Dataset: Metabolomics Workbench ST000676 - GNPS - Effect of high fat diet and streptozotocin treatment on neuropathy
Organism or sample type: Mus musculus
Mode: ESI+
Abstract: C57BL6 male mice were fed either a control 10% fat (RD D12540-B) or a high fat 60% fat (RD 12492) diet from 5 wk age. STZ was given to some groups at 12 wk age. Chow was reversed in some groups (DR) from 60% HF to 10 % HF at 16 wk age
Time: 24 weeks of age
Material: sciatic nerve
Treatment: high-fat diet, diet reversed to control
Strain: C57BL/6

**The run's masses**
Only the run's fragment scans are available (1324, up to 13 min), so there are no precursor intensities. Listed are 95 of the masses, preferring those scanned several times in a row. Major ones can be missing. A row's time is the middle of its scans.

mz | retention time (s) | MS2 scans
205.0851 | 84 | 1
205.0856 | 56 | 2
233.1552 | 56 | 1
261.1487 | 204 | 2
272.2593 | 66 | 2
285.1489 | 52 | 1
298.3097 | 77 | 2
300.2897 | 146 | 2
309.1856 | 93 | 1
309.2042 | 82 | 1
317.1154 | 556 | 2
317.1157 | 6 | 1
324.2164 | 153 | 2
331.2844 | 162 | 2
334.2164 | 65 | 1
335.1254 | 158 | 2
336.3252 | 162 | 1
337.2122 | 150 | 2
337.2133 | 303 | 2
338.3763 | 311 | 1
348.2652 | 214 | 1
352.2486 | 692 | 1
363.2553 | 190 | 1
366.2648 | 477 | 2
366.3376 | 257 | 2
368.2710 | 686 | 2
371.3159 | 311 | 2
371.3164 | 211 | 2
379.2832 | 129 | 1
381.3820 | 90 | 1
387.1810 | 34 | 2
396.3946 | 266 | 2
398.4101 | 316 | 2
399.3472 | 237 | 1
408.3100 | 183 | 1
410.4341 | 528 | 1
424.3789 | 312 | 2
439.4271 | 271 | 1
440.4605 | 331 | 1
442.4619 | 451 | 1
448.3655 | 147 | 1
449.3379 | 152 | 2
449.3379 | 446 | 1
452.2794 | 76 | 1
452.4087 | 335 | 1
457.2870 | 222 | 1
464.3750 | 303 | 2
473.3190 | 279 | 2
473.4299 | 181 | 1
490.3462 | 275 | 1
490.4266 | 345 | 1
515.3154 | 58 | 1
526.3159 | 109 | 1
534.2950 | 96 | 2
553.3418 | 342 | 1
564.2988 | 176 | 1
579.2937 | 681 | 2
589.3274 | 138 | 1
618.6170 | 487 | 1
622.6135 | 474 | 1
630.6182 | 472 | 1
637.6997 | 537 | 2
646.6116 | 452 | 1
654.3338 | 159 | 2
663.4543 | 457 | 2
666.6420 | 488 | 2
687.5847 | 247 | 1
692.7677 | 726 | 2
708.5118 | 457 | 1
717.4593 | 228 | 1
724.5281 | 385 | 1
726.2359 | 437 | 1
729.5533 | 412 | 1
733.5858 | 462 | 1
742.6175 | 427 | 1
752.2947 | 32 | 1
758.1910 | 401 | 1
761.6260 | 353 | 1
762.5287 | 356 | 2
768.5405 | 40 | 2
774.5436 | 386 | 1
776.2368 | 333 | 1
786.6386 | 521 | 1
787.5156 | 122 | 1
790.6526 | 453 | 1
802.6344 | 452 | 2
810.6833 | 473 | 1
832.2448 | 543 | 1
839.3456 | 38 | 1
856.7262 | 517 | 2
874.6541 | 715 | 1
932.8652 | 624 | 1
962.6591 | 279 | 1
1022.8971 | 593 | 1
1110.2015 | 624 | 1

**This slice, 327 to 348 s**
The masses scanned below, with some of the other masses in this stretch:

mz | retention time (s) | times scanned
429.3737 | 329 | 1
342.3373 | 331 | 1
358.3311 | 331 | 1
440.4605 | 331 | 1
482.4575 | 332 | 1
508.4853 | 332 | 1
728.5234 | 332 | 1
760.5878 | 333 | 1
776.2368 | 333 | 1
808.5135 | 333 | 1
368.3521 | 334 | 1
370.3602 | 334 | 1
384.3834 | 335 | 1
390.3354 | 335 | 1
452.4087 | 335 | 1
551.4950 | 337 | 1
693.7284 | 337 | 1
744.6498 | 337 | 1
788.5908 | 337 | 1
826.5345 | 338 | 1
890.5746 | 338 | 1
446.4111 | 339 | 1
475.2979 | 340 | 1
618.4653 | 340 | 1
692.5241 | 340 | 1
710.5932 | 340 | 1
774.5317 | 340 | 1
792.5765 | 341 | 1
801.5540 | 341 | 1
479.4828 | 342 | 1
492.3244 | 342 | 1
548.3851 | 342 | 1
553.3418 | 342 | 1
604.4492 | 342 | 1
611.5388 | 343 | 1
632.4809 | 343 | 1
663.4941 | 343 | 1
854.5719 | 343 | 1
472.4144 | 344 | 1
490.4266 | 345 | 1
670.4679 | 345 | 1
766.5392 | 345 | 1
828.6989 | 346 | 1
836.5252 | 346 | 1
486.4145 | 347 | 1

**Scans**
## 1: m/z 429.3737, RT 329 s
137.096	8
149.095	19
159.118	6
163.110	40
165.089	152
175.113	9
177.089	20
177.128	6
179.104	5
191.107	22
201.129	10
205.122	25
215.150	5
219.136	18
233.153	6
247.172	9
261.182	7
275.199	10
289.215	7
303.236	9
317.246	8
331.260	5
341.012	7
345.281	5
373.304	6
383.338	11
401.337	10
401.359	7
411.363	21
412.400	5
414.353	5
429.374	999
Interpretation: The ion is C29H49O2+. This scan alone may not settle the call.

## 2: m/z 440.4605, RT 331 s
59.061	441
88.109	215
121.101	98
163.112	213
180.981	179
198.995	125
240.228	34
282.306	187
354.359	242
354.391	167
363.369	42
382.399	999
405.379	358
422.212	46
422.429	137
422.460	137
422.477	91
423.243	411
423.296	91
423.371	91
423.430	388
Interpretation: Low-mass fragments fit 163.112 C11H15O+, 121.101 C9H13+, 59.061 C2H7N2+.

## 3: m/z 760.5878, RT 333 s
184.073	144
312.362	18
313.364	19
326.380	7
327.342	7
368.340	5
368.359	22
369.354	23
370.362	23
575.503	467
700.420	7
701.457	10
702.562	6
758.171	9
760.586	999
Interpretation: Tentative composition C42H83NO8P+.
Peak assignments: 184.073 C5H15NO4P+ | 575.503 C37H67O4+ | 760.586 C42H83NO8P+ (precursor)

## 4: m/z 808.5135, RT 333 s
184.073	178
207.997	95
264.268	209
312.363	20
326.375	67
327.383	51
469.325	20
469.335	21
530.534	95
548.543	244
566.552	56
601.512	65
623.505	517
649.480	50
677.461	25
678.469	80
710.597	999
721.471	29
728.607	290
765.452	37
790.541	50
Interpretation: Tentative composition C42H76NNaO10P+.

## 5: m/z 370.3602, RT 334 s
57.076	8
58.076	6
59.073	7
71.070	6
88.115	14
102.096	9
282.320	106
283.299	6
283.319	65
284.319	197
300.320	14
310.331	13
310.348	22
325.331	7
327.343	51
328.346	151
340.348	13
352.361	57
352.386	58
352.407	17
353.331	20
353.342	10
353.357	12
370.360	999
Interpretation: Tentative composition C23H46NO2+. The selected precursor is its M+2 isotope peak.

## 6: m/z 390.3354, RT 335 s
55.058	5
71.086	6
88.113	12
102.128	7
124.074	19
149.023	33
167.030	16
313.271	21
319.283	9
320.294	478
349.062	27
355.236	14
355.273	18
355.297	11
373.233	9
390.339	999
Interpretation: Candidate ion formulas, none certain: C25H44NO2+ 0.38.

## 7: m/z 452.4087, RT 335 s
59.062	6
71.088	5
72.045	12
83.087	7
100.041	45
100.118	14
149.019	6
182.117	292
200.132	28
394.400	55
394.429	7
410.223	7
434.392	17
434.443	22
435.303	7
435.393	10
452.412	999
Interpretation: Candidate ion formulas, none certain: C28H54NO3+ 0.12.

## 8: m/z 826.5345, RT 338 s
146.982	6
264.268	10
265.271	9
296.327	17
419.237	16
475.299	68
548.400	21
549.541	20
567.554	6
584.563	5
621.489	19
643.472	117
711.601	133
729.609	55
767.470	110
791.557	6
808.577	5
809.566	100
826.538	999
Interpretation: The ion is C46H78NNaO8P+. This scan alone may not settle the call.

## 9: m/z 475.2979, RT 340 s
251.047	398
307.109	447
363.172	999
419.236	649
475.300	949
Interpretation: [M+H]+ of C28H43O4P; best candidate, uncertain: bis(2,4-ditert-butylphenyl) hydrogen phosphate, CC(C)(C)c1ccc(OP(=O)(O)Oc2ccc(C(C)(C)C)cc2C(C)(C)C)c(C(C)(C)C)c1.
Peak assignments: 251.047 C12H12O4P+ | 307.109 C16H20O4P+ | 363.172 C20H28O4P+ | 419.236 C24H36O4P+ (C4H8 lost) | 475.300 C28H44O4P+ (precursor)
Structure candidates for C28H43O4P [M+H]+, most likely first: bis(2,4-ditert-butylphenyl) hydrogen phosphate, CC(C)(C)c1ccc(OP(=O)(O)Oc2ccc(C(C)(C)C)cc2C(C)(C)C)c(C(C)(C)C)c1 0.59 | other 0.41

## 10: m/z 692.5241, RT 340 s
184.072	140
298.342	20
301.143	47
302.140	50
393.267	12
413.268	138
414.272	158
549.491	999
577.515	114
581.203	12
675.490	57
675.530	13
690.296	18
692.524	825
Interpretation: The ion is C37H75NO8P+.
Peak assignments: 184.072 C5H15NO4P+ | 301.143 C18H21O4+ | 413.268 C19H42O7P+ | 692.524 C37H75NO8P+ (precursor)

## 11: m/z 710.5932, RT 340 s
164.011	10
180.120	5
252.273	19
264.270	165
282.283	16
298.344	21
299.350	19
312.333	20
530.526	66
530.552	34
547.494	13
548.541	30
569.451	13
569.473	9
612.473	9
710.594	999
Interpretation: The ion is C42H80NO7+. This scan alone may not settle the call.

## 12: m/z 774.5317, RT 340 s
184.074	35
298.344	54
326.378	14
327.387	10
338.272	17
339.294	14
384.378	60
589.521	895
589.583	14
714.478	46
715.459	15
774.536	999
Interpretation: Fragments are those of a phosphatidylserine. Mass fits PS 35:2, C41H76NO10P, as [M+H]+.
Peak assignments: 589.521 C38H69O4+ | 774.536 C41H77NO10P+ (precursor)

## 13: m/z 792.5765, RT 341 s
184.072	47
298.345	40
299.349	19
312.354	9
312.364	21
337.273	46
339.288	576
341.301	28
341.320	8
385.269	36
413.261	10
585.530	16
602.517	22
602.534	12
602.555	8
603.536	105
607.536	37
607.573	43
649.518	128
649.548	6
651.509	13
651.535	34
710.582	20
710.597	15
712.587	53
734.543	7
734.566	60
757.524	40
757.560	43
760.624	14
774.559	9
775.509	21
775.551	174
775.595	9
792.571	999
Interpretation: C42H83NO10P+; most likely C42H79O10P as [M+NH4]+. No structure assigned.
Peak assignments: 298.345 C20H44N+ | 337.273 C21H37O3+ | 339.288 C21H39O3+ | 385.269 C18H42O6P+ | 603.536 C39H71O4+ | 649.518 C36H74O7P+ | 734.566 C40H81NO8P+ (C2H2O2 lost) | 775.551 C42H80O10P+ (NH3 lost) | 792.571 C42H83NO10P+ (precursor)

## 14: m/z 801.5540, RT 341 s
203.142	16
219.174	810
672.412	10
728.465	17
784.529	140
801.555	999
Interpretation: [M+NH4]+ of C48H69N3O6; best candidate, uncertain: Irganox 3114, CC(C)(C)c1cc(Cn2c(=O)n(Cc3cc(C(C)(C)C)c(O)c(C(C)(C)C)c3)c(=O)n(Cc3cc(C(C)(C)C)c(O)c(C(C)(C)C)c3)c2=O)cc(C(C)(C)C)c1O.
Peak assignments: 219.174 C15H23O+ | 784.529 C48H70N3O6+ (NH3 lost) | 801.555 C48H73N4O6+ (precursor)
Structure candidates for C48H69N3O6 [M+NH4]+, most likely first: Irganox 3114, CC(C)(C)c1cc(Cn2c(=O)n(Cc3cc(C(C)(C)C)c(O)c(C(C)(C)C)c3)c(=O)n(Cc3cc(C(C)(C)C)c(O)c(C(C)(C)C)c3)c2=O)cc(C(C)(C)C)c1O 0.65 | other 0.35

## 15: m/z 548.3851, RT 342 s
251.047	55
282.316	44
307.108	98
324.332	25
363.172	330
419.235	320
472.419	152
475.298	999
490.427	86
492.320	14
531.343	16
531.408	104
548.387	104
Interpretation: Candidate ion formulas, none certain: C32H55NO4P+ 0.09.

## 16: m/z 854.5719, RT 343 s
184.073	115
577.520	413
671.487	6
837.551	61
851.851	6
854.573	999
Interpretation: Tentative composition C43H85NO13P+.
Peak assignments: 184.073 C5H15NO4P+ | 577.520 C37H69O4+ | 837.551 C43H82O13P+ (NH3 lost) | 854.573 C43H85NO13P+ (precursor)

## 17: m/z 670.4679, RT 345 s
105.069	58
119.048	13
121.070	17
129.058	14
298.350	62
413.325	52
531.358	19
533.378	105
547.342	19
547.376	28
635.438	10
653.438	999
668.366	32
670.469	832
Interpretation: C40H64NO7+; most likely C40H60O7 as [M+NH4]+. No structure assigned.
Peak assignments: 105.069 C8H9+ | 413.325 C24H45O5+ | 653.438 C40H61O7+ (NH3 lost) | 670.469 C40H64NO7+ (precursor)

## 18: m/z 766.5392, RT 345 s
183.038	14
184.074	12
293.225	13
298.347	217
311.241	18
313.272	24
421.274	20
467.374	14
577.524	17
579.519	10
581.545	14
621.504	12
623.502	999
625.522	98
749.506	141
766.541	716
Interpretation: Probably PE 38:5, C43H76NO8P, as [M+H]+.
Peak assignments: 298.347 C20H44N+ | 625.522 C41H69O4+ | 749.506 C43H74O8P+ (NH3 lost) | 766.541 C43H77NO8P+ (precursor)

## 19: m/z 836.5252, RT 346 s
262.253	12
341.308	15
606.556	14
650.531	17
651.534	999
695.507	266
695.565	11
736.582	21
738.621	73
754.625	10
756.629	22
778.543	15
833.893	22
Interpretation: Tentative composition C49H75NO8P+.
Peak assignments: 651.534 C43H71O4+ | 695.507 C47H67O4+

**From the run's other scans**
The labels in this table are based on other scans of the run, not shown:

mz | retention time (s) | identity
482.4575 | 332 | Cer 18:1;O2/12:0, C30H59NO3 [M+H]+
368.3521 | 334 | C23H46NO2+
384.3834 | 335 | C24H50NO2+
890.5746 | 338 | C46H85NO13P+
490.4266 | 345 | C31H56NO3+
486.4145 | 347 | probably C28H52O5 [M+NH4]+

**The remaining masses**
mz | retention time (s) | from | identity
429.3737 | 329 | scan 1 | probably C29H49O2+
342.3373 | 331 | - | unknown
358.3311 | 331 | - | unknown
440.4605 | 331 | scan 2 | unknown
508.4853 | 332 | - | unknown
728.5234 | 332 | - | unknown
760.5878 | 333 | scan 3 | tentatively C42H83NO8P+
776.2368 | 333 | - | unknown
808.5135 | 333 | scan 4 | tentatively C42H76NNaO10P+
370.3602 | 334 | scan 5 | perhaps an isotope peak of C23H46NO2+
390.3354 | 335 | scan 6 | unknown
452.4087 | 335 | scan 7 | unknown
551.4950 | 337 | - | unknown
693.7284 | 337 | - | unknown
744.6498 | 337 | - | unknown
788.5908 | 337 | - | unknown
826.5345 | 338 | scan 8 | probably C46H78NNaO8P+
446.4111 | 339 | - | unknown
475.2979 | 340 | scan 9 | tentatively bis(2,4-ditert-butylphenyl) hydrogen phosphate, C28H43O4P [M+H]+, usually a lab contaminant
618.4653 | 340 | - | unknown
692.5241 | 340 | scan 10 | C37H75NO8P+
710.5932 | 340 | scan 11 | probably C42H80NO7+
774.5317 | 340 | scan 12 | PS 35:2, C41H76NO10P [M+H]+
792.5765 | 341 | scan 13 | probably C42H79O10P [M+NH4]+
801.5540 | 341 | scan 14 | tentatively Irganox 3114, C48H69N3O6 [M+NH4]+, usually a lab contaminant
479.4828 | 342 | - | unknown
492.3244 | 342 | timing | probably [M+NH4]+ of the molecule that gives 475.2979 (C28H43O4P), usually a lab contaminant
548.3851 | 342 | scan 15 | unknown
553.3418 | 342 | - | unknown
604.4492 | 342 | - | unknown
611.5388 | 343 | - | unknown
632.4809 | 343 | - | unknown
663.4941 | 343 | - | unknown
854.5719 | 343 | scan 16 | tentatively C43H85NO13P+
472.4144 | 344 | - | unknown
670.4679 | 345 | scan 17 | probably C40H60O7 [M+NH4]+
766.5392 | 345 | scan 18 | likely PE 38:5, C43H76NO8P [M+H]+
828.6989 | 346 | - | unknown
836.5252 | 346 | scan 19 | tentatively C49H75NO8P+

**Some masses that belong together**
- At 340 s, 2 masses probably come from one molecule, tentatively bis(2,4-ditert-butylphenyl) hydrogen phosphate (C28H43O4P), usually a lab contaminant: 475.2979 [M+H]+ and 492.3244 [M+NH4]+.